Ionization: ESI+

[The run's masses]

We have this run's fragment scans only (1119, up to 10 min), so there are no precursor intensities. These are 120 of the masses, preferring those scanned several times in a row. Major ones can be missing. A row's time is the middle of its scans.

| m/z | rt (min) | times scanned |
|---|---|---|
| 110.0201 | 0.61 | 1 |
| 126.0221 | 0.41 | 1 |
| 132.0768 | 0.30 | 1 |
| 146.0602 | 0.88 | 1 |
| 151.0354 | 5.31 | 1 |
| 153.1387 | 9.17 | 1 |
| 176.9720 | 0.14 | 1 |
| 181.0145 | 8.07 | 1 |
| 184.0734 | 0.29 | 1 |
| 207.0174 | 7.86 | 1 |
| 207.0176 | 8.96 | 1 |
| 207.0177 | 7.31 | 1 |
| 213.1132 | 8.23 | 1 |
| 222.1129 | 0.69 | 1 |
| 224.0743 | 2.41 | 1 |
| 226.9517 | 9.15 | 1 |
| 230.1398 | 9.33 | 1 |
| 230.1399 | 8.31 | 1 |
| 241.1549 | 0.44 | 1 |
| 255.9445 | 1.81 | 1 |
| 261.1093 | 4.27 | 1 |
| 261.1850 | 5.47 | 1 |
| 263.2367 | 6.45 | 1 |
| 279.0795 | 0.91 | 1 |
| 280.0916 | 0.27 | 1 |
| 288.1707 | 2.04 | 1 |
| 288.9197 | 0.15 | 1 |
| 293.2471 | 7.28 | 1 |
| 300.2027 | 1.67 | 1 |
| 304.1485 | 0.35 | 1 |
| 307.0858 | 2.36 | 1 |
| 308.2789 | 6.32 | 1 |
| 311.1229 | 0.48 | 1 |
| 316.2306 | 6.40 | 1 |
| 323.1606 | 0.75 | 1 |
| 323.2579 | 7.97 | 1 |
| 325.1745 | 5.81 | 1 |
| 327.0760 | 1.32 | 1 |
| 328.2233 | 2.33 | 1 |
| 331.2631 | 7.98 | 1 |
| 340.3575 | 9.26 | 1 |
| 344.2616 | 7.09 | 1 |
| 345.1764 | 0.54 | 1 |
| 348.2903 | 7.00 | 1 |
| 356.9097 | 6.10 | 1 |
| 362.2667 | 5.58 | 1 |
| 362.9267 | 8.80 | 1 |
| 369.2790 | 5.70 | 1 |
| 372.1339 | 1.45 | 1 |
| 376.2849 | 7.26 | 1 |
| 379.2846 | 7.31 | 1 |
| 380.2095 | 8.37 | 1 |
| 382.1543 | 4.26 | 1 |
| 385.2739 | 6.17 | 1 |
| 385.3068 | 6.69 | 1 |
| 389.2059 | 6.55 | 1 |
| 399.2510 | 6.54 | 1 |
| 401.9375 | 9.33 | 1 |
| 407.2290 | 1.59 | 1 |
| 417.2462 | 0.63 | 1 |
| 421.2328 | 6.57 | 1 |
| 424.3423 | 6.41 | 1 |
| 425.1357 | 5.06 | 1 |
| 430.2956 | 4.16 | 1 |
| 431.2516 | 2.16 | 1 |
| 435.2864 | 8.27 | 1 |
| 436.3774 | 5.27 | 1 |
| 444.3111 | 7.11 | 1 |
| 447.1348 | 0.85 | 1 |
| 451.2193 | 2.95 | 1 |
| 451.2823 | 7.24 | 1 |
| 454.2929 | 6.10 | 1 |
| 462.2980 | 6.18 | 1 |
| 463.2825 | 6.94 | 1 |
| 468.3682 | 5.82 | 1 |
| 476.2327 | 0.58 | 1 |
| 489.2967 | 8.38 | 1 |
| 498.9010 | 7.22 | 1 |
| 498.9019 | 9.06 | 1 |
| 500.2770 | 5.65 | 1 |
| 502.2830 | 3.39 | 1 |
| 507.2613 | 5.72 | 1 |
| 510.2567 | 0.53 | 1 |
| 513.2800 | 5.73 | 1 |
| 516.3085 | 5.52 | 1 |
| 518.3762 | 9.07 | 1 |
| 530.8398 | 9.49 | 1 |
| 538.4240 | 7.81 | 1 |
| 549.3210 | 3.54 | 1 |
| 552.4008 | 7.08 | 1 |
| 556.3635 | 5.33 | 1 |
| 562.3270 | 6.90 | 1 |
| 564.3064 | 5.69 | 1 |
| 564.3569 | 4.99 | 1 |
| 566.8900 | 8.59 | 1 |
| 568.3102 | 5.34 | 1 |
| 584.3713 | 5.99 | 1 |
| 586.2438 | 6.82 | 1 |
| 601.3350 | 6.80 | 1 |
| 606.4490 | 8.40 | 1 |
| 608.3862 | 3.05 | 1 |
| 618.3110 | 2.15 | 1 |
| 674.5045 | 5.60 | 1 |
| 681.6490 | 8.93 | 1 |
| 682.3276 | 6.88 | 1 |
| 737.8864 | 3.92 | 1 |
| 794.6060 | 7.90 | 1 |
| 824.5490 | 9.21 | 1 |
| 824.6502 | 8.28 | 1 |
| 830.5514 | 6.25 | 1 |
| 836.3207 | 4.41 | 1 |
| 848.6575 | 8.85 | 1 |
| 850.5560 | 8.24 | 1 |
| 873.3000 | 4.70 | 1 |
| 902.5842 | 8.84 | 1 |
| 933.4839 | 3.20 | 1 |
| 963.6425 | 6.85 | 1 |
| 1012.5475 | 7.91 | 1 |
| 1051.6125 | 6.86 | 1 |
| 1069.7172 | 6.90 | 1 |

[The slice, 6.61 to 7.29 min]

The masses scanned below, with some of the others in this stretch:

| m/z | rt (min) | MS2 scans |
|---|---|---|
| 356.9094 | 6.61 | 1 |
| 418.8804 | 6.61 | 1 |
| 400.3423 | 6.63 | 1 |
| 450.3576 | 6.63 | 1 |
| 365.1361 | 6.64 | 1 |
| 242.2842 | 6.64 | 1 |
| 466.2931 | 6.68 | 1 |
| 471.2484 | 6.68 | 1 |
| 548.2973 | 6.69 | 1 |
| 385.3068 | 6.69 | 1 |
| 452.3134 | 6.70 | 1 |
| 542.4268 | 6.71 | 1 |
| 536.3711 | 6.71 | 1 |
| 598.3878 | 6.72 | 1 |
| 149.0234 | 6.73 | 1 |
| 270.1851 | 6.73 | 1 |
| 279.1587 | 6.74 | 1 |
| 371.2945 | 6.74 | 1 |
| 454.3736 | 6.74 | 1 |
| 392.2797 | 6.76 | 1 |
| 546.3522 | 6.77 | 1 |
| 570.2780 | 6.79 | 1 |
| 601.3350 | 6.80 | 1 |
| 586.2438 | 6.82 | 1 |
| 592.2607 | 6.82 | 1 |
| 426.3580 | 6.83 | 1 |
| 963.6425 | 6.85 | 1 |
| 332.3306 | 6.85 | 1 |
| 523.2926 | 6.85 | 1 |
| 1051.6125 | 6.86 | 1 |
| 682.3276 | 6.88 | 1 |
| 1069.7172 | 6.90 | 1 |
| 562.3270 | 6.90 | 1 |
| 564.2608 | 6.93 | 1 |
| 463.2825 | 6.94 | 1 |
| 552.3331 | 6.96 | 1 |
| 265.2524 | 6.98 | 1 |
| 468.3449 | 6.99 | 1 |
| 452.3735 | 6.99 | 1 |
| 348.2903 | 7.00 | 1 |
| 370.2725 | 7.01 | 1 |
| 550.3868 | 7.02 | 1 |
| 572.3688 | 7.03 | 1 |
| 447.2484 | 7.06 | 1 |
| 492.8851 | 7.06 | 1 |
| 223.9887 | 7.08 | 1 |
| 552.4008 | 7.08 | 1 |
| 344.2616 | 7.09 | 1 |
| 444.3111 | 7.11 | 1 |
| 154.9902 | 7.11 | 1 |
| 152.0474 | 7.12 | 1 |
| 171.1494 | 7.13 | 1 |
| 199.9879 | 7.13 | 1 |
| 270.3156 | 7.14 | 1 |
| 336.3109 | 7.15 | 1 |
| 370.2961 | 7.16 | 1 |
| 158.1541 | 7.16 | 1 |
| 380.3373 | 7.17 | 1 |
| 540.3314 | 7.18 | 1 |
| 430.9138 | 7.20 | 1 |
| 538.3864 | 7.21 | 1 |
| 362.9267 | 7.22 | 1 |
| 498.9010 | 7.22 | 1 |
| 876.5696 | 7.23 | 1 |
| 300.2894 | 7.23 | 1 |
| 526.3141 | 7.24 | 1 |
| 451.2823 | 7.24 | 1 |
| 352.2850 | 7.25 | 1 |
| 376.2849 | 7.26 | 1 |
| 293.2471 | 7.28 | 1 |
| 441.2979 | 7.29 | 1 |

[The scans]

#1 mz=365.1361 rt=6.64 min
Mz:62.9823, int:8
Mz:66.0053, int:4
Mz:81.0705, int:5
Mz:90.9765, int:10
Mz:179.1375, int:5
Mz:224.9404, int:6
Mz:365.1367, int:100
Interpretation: Tentative composition C20H22NaO5+. A better scan would help confirm this.

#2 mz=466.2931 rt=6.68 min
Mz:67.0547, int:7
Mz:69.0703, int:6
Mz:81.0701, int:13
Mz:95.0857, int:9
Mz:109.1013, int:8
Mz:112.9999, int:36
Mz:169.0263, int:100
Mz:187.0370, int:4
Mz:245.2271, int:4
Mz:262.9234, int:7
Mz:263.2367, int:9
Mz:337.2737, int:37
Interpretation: [M+NH4]+ of C22H41O7P; a weak lead is CCCCCC=CCC=CCCCCCCCC(=O)OCC(O)COP(=O)(O)OC or something close to it. Likely class: Glycerophospholipids.
Assigned peaks:
- 67.0547 C5H7+
- 69.0703 C5H9+
- 81.0701 C6H9+
- 95.0857 C7H11+
- 109.1013 C8H13+
- 112.9999 CH6O4P+
- 169.0263 C4H10O5P+
- 187.0370 C4H12O6P+
- 245.2271 C18H29+
- 263.2367 C18H31O+
- 337.2737 C21H37O3+

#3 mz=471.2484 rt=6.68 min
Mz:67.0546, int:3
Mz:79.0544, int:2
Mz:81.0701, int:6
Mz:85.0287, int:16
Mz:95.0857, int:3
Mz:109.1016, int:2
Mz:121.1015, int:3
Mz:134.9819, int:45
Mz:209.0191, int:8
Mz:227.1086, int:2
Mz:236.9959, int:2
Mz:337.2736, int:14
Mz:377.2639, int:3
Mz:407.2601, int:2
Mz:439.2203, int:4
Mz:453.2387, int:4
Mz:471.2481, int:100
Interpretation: Elutes with scan 2, and together they fit one molecule, C22H41O7P, as [M+NH4]+ there and [M+Na]+ here. [M+Na]+ of C22H41O7P; a weak lead is CCCCCC=CCC=CCCCCCCCC(=O)OCC(O)COP(=O)(O)OC or something close to it. Likely class: Glycerophospholipids.
Assigned peaks:
- 67.0546 C5H7+
- 79.0544 C6H7+
- 81.0701 C6H9+
- 85.0287 C4H5O2+
- 95.0857 C7H11+
- 109.1016 C8H13+
- 121.1015 C9H13+
- 134.9819 CH5NaO4P+
- 209.0191 C4H11NaO6P+
- 337.2736 C21H37O3+
- 453.2387 C22H39NaO6P+ (H2O lost)
- 471.2481 C22H41NaO7P+ precursor

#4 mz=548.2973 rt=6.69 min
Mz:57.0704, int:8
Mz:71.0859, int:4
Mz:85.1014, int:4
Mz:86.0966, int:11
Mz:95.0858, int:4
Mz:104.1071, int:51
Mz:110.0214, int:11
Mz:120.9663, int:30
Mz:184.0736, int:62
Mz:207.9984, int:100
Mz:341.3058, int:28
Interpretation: Probably LPS 18:0, C24H48NO9P, as [M+Na]+.
Assigned peaks:
- 57.0704 C4H9+
- 71.0859 C5H11+
- 85.1014 C6H13+
- 86.0966 C5H12N+
- 95.0858 C7H11+
- 104.1071 C5H14NO+
- 110.0214 C3H5NNaO2+
- 207.9984 C3H8NNaO6P+
- 341.3058 C21H41O3+

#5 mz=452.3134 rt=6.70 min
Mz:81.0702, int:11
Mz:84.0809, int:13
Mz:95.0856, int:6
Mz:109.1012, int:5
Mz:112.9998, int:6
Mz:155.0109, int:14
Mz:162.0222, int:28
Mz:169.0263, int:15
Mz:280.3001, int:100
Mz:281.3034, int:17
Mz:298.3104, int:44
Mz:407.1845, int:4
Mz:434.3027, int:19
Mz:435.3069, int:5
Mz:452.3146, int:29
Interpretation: A weak lead: LPE O-17:1, C22H46NO6P, [M+H]+.
Assigned peaks:
- 81.0702 C6H9+
- 84.0809 C5H10N+
- 95.0856 C7H11+
- 109.1012 C8H13+
- 112.9998 CH6O4P+
- 155.0109 C3H8O5P+
- 169.0263 C4H10O5P+
- 280.3001 C19H38N+
- 298.3104 C19H40NO+
- 434.3027 C22H45NO5P+ (H2O lost)
- 452.3146 C22H47NO6P+ precursor

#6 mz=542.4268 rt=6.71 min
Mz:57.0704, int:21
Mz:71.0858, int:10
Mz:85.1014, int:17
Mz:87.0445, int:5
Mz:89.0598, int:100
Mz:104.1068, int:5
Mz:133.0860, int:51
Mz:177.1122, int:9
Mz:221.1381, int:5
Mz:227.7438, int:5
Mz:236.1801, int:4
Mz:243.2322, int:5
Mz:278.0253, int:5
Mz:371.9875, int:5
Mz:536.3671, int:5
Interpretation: [M+NH4]+ of C27H56O9; a weak lead is CCCCCCCCCCCOCCOCCOCCOCCOCCOCCOCCOCCO or something close to it. Likely class: Organooxygen compounds.
Assigned peaks:
- 57.0704 C4H9+
- 71.0858 C5H11+
- 85.1014 C6H13+
- 87.0445 C4H7O2+
- 89.0598 C4H9O2+
- 133.0860 C6H13O3+
- 177.1122 C8H17O4+
- 221.1381 C10H21O5+
- 243.2322 C15H31O2+

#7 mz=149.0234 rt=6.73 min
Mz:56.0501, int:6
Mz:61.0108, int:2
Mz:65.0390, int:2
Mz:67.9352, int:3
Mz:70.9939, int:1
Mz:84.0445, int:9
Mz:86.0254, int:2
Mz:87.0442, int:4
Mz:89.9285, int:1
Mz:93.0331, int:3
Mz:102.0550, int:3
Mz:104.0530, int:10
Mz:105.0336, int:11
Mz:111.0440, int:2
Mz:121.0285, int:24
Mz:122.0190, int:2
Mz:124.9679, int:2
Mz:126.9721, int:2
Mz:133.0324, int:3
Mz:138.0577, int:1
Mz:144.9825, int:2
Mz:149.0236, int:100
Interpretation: Composition C8H5O3+; not identified further. A better scan would help confirm this.
Assigned peaks:
- 65.0390 C5H5+ (C3O3 lost)
- 93.0331 C6H5O+ (C2O2 lost)
- 105.0336 C7H5O+ (CO2 lost)
- 121.0285 C7H5O2+ (CO lost)
- 149.0236 C8H5O3+ precursor

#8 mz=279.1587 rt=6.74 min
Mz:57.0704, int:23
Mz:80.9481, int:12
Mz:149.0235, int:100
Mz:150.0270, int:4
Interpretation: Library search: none. Tentative formulas, best first: C16H23O4+ 0.78. If right, neutral C16H22O4, [M+H]+. Under C16H23O4+: fragments: 149.0235 C8H5O3+, 57.0704 C4H9+.

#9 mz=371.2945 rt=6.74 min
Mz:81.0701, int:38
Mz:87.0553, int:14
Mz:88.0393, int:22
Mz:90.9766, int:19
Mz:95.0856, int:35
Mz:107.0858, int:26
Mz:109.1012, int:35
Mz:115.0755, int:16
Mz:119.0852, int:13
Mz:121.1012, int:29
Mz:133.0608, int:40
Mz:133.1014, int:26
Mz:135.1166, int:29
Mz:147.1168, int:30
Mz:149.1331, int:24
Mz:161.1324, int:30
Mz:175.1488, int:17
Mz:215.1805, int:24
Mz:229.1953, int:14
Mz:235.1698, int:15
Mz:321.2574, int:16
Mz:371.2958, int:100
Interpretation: Composition C25H39O2+; not identified further. Likely class: Steroids and steroid derivatives.
Assigned peaks:
- 81.0701 C6H9+
- 95.0856 C7H11+
- 107.0858 C8H11+
- 109.1012 C8H13+
- 115.0755 C6H11O2+
- 119.0852 C9H11+
- 121.1012 C9H13+
- 133.1014 C10H13+
- 135.1166 C10H15+
- 147.1168 C11H15+
- 149.1331 C11H17+
- 161.1324 C12H17+
- 175.1488 C13H19+
- 215.1805 C16H23+
- 229.1953 C17H25+
- 235.1698 C15H23O2+
- 321.2574 C24H33+
- 371.2958 C25H39O2+ precursor

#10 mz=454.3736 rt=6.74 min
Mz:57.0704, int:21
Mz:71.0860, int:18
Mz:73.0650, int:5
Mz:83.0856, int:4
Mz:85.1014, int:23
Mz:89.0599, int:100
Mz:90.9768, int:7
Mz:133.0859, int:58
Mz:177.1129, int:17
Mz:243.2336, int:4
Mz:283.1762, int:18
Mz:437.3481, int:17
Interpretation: [M+NH4]+ of C23H48O7; a weak lead is CCCCCCCCCCCOCCOCCOCCOCCOCCOCCO or something close to it. Likely class: Organooxygen compounds.
Assigned peaks:
- 57.0704 C4H9+
- 71.0860 C5H11+
- 73.0650 C4H9O+
- 83.0856 C6H11+
- 85.1014 C6H13+
- 89.0599 C4H9O2+
- 133.0859 C6H13O3+
- 177.1129 C8H17O4+
- 283.1762 C12H27O7+
- 437.3481 C23H49O7+ (NH3 lost)

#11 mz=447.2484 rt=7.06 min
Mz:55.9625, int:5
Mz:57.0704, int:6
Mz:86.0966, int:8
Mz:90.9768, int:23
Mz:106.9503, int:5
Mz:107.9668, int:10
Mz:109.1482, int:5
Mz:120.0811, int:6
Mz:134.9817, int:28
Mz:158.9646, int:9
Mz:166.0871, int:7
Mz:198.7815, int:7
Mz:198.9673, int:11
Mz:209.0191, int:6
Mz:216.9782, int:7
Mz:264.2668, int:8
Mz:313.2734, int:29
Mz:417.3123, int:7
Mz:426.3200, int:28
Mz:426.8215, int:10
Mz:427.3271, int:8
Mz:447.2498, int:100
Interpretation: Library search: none. No confident formula. Fragments with one fitting formula: 166.0871 C9H12NO2+, 120.0811 C8H10N+, 86.0966 C5H12N+, 57.0704 C4H9+. Often a marker: 120.0811 (phenylalanine immonium), 86.0966 (leucine or isoleucine immonium); isomers are possible.

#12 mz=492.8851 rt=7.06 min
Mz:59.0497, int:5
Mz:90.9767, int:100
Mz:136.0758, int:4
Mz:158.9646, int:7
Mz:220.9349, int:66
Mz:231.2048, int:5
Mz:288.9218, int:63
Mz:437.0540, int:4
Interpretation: Likely inorganic or metal-containing ion.

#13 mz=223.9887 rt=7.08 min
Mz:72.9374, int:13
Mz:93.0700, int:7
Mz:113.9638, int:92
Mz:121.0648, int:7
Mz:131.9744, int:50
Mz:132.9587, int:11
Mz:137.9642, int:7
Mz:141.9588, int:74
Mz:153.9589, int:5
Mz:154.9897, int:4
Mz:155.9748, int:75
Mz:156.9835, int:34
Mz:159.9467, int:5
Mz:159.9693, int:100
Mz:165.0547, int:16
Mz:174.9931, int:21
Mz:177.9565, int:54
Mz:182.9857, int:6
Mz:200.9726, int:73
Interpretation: Likely inorganic or metal-containing ion.

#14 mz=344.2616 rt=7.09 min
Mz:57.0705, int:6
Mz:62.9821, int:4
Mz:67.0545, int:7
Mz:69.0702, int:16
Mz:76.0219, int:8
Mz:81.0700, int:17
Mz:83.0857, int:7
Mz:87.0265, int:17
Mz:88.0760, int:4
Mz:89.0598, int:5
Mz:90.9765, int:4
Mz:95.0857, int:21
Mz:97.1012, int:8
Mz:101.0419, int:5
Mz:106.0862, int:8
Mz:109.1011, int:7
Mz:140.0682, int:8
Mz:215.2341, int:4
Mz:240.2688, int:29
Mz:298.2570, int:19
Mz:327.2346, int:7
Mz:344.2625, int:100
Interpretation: Ion C19H38NO2S+, likely [M+H]+ of C19H37NO2S; structure open. Likely class: Carboxylic acids and derivatives.
Candidates for C19H37NO2S [M+H]+, with the chance of each:
- CCCCCCCCCCCCCCCC1NC(C(=O)O)CS1 (in silico) (21%)
- something else (79%)
Assigned peaks:
- 57.0705 C4H9+
- 67.0545 C5H7+
- 69.0702 C5H9+
- 76.0219 C2H6NS+
- 81.0700 C6H9+
- 83.0857 C6H11+
- 87.0265 C4H7S+
- 88.0760 C4H10NO+
- 95.0857 C7H11+
- 97.1012 C7H13+
- 101.0419 C5H9S+
- 106.0862 C4H12NO2+
- 109.1011 C8H13+
- 240.2688 C16H34N+
- 298.2570 C18H36NS+ (CH2O2 lost)
- 327.2346 C19H35O2S+ (NH3 lost)
- 344.2625 C19H38NO2S+ precursor

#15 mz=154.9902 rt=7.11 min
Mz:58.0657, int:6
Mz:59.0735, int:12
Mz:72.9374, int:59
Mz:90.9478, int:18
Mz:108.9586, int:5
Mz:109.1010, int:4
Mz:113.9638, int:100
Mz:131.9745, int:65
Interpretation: Likely inorganic or metal-containing ion.

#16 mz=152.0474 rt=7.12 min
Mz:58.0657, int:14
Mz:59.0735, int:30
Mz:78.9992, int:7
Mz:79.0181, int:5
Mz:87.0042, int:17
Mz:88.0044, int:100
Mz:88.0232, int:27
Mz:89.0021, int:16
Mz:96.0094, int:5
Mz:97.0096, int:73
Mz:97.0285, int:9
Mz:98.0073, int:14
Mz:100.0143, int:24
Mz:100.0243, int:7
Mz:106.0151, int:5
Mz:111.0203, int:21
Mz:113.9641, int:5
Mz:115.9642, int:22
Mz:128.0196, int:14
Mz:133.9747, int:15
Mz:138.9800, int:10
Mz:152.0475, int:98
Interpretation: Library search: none. No confident formula. Fragments with one fitting formula: 97.0285 C5H5O2+, 79.0181 C5H3O+, 58.0657 C3H8N+.

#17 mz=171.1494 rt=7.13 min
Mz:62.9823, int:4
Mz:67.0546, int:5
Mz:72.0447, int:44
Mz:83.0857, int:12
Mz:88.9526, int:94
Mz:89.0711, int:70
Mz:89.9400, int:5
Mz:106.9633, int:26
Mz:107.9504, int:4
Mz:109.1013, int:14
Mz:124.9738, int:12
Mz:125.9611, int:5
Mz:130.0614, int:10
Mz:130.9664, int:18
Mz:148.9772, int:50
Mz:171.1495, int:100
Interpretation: Ion C9H19N2O+, likely [M+H]+ of C9H18N2O; structure open.

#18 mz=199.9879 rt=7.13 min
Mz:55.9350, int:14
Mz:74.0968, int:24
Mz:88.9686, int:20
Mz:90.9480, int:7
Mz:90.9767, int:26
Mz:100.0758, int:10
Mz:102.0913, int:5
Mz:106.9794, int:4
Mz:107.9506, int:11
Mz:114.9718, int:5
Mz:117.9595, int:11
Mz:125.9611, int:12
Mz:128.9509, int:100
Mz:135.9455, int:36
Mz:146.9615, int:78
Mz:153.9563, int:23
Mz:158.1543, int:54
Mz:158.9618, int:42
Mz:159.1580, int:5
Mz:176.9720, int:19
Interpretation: Likely inorganic or metal-containing ion.

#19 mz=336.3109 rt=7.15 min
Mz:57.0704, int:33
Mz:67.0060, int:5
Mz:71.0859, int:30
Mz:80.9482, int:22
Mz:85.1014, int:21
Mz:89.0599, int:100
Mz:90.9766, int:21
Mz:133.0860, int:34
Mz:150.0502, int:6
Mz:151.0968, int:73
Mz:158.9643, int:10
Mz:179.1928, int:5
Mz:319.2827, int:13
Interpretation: Likely Triethylene Glycol Monododecyl Ether, CCCCCCCCCCCCOCCOCCOCCO or a close isomer (C18H38O4, [M+NH4]+). Likely class: Organooxygen compounds.
Assigned peaks:
- 57.0704 C4H9+
- 71.0859 C5H11+
- 85.1014 C6H13+
- 151.0968 C6H15O4+

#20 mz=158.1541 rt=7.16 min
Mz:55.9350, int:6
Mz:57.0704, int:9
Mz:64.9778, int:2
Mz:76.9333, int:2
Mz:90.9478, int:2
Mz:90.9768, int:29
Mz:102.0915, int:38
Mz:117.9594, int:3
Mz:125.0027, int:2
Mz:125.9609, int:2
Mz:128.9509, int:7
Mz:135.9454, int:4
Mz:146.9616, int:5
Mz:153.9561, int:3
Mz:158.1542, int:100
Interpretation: Ion C9H20NO+, likely [M+H]+ of C9H19NO; structure open.

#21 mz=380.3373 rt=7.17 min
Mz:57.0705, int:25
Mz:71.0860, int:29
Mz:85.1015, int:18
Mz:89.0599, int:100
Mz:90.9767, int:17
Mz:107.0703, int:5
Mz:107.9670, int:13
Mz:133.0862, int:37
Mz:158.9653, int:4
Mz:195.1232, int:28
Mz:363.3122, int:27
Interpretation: [M+NH4]+ of C20H42O5; a weak lead is 3,6,9,12-Tetraoxatetracosan-1-ol, CCCCCCCCCCCCOCCOCCOCCOCCO or something close to it. Likely class: Organooxygen compounds.
Assigned peaks:
- 57.0705 C4H9+
- 71.0860 C5H11+
- 85.1015 C6H13+
- 107.0703 C4H11O3+
- 195.1232 C8H19O5+
- 363.3122 C20H43O5+ (NH3 lost)

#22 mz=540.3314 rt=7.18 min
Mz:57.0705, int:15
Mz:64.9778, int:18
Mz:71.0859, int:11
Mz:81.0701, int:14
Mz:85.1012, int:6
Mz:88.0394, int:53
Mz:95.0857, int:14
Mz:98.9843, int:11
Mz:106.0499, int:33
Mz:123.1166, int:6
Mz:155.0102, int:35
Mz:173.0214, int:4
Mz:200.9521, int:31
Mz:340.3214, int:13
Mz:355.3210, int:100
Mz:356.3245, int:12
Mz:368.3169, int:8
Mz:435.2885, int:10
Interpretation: A weak lead: LPS 19:0, C25H50NO9P, [M+H]+.
Assigned peaks:
- 57.0705 C4H9+
- 71.0859 C5H11+
- 81.0701 C6H9+
- 85.1012 C6H13+
- 88.0394 C3H6NO2+
- 95.0857 C7H11+
- 98.9843 H4O4P+
- 106.0499 C3H8NO3+
- 123.1166 C9H15+
- 155.0102 C3H8O5P+
- 173.0214 C3H10O6P+
- 340.3214 C21H42NO2+
- 355.3210 C22H43O3+
- 368.3169 C22H42NO3+
- 435.2885 C22H44O6P+

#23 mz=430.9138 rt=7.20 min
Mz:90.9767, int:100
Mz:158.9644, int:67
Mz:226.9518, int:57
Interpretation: Likely salt cluster ion.

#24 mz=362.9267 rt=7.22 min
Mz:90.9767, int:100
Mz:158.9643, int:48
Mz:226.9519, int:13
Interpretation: Likely salt cluster ion.

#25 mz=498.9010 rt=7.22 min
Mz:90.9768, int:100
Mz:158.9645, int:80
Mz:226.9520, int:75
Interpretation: Likely salt cluster ion.

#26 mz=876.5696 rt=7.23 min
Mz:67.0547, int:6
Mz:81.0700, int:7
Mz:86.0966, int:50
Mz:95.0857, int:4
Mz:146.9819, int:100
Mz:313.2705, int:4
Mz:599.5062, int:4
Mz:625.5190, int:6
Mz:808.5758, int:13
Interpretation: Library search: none. No confident formula. Fragments with one fitting formula: 86.0966 C5H12N+, 81.0700 C6H9+, 67.0547 C5H7+. Often a marker: 86.0966 (leucine or isoleucine immonium); isomers are possible.

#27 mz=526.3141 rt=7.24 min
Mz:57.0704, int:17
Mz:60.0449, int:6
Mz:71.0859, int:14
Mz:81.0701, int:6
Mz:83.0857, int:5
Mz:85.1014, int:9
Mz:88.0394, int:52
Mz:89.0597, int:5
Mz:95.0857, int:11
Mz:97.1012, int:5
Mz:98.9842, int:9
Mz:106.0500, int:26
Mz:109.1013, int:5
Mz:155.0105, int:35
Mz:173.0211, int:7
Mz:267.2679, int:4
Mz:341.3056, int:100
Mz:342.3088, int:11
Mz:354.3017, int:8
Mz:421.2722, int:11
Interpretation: A weak lead: LPS 18:0, C24H48NO9P, [M+H]+.
Assigned peaks:
- 57.0704 C4H9+
- 60.0449 C2H6NO+
- 71.0859 C5H11+
- 81.0701 C6H9+
- 83.0857 C6H11+
- 85.1014 C6H13+
- 88.0394 C3H6NO2+
- 89.0597 C4H9O2+
- 95.0857 C7H11+
- 97.1012 C7H13+
- 98.9842 H4O4P+
- 106.0500 C3H8NO3+
- 109.1013 C8H13+
- 155.0105 C3H8O5P+
- 173.0211 C3H10O6P+
- 267.2679 C18H35O+
- 341.3056 C21H41O3+
- 354.3017 C21H40NO3+
- 421.2722 C21H42O6P+

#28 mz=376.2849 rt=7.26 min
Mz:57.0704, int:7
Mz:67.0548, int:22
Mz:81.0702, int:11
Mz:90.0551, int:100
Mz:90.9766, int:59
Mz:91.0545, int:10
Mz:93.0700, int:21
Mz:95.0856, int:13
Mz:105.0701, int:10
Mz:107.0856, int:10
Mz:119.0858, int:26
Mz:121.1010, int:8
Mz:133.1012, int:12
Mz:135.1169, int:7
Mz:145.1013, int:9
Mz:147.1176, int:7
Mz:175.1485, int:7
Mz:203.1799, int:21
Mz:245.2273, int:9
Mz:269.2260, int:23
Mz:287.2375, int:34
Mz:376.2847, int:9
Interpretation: A weak lead: FA 20:4 amide of alanine, C23H37NO3, [M+H]+.
Assigned peaks:
- 57.0704 C4H9+
- 67.0548 C5H7+
- 81.0702 C6H9+
- 90.0551 C3H8NO2+
- 91.0545 C7H7+
- 93.0700 C7H9+
- 95.0856 C7H11+
- 105.0701 C8H9+
- 107.0856 C8H11+
- 119.0858 C9H11+
- 121.1010 C9H13+
- 133.1012 C10H13+
- 135.1169 C10H15+
- 145.1013 C11H13+
- 147.1176 C11H15+
- 175.1485 C13H19+
- 203.1799 C15H23+
- 245.2273 C18H29+
- 269.2260 C20H29+
- 287.2375 C20H31O+ (C3H7NO2 lost)
- 376.2847 C23H38NO3+ precursor

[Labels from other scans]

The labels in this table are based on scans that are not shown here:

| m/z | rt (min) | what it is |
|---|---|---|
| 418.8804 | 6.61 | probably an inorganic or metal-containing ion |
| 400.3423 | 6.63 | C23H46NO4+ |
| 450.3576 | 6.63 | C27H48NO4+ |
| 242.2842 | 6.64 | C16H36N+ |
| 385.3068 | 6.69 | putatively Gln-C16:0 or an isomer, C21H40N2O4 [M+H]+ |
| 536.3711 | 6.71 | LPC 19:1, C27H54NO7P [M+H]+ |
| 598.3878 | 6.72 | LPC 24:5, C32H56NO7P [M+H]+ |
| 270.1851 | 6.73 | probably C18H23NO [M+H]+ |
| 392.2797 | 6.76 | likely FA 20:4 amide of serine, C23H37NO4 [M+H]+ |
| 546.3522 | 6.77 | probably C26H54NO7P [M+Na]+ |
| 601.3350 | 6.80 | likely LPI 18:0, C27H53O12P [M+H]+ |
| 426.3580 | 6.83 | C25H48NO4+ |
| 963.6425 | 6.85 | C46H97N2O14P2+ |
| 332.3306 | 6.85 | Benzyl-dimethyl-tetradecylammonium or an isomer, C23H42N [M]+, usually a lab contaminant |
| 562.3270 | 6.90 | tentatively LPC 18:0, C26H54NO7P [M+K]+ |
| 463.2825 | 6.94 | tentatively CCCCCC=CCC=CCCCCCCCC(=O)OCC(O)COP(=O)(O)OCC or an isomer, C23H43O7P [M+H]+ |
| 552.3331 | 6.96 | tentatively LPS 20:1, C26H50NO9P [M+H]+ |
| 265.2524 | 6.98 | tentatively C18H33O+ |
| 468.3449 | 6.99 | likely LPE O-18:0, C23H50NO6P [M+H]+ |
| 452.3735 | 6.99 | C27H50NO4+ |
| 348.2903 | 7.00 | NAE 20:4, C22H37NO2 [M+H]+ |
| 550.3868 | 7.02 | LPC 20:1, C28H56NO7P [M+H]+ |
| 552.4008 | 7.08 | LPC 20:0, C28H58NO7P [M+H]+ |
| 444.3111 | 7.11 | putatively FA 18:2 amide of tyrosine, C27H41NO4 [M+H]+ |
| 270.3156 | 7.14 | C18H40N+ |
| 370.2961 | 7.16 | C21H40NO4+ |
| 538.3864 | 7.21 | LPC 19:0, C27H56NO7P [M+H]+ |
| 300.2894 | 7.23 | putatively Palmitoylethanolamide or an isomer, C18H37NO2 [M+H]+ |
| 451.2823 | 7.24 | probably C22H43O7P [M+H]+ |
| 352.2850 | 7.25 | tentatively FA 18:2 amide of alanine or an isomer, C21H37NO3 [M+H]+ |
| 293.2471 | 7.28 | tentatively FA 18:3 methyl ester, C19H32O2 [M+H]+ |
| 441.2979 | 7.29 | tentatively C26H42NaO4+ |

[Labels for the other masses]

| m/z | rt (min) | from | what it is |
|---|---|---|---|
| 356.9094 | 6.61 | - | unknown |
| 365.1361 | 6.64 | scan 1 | tentatively C20H22NaO5+ |
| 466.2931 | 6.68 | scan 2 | tentatively CCCCCC=CCC=CCCCCCCCC(=O)OCC(O)COP(=O)(O)OC or an isomer, C22H41O7P [M+NH4]+ |
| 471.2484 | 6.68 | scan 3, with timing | probably [M+Na]+ of the molecule that gives 466.2931 (tentatively CCCCCC=CCC=CCCCCCCCC(=O)OCC(O)COP(=O)(O)OC or an isomer) |
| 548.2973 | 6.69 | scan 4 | likely LPS 18:0, C24H48NO9P [M+Na]+ |
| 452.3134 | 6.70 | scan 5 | tentatively LPE O-17:1, C22H46NO6P [M+H]+ |
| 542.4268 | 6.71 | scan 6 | tentatively CCCCCCCCCCCOCCOCCOCCOCCOCCOCCOCCOCCO or an isomer, C27H56O9 [M+NH4]+, usually a lab contaminant |
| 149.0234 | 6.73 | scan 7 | probably C8H5O3+ |
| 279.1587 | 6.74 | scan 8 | unknown |
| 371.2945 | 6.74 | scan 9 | C25H39O2+ |
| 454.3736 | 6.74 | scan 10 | tentatively CCCCCCCCCCCOCCOCCOCCOCCOCCOCCO or an isomer, C23H48O7 [M+NH4]+, usually a lab contaminant |
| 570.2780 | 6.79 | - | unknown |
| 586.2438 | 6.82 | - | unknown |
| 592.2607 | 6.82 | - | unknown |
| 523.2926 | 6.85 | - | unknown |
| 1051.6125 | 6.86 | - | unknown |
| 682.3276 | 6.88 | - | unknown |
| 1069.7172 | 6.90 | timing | probably [2M+Na]+ of the molecule that gives 562.3270 (tentatively LPC 18:0) |
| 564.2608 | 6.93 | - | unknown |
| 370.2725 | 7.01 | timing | probably [M+Na]+ of the molecule that gives 348.2903 (NAE 20:4) |
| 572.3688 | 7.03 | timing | probably [M+Na]+ of the molecule that gives 550.3868 (LPC 20:1) |
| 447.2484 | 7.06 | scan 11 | unknown |
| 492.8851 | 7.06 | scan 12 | probably an inorganic or metal-containing ion |
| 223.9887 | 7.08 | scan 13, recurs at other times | probably an inorganic or metal-containing ion (perhaps background, or a peak's tail) |
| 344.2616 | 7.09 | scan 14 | probably C19H37NO2S [M+H]+ |
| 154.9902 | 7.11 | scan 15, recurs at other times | probably an inorganic or metal-containing ion (perhaps background, or a peak's tail) |
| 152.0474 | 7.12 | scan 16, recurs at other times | unknown (perhaps background, or a peak's tail) |
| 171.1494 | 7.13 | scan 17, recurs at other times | probably C9H18N2O [M+H]+ (perhaps background, or a peak's tail) |
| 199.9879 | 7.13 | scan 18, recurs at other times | probably an inorganic or metal-containing ion (perhaps background, or a peak's tail) |
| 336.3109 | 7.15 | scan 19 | likely Triethylene Glycol Monododecyl Ether or an isomer, C18H38O4 [M+NH4]+, usually a lab contaminant |
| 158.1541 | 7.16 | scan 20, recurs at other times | probably C9H19NO [M+H]+ (perhaps background, or a peak's tail) |
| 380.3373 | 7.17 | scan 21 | tentatively 3,6,9,12-Tetraoxatetracosan-1-ol or an isomer, C20H42O5 [M+NH4]+, usually a lab contaminant |
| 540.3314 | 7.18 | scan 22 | tentatively LPS 19:0, C25H50NO9P [M+H]+ |
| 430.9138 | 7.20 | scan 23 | probably a salt cluster ion |
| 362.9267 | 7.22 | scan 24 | probably a salt cluster ion |
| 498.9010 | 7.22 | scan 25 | probably a salt cluster ion |
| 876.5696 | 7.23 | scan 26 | unknown |
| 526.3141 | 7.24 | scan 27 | tentatively LPS 18:0, C24H48NO9P [M+H]+ |
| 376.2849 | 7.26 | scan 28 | tentatively FA 20:4 amide of alanine, C23H37NO3 [M+H]+ |

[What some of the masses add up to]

- At 6.68 min, 2 masses probably come from one molecule, tentatively CCCCCC=CCC=CCCCCCCCC(=O)OCC(O)COP(=O)(O)OC or an isomer (C22H41O7P): 466.2931 [M+NH4]+ and 471.2484 [M+Na]+.
- At 6.90 min, 2 masses probably come from one molecule, tentatively LPC 18:0 (C26H54NO7P): 562.3270 [M+K]+ and 1069.7172 [2M+Na]+.
- At 7.00 min, 2 masses probably come from one molecule, NAE 20:4 (C22H37NO2): 348.2903 [M+H]+ and 370.2725 [M+Na]+.
- At 7.02 min, 2 masses probably come from one molecule, LPC 20:1 (C28H56NO7P): 550.3868 [M+H]+ and 572.3688 [M+Na]+.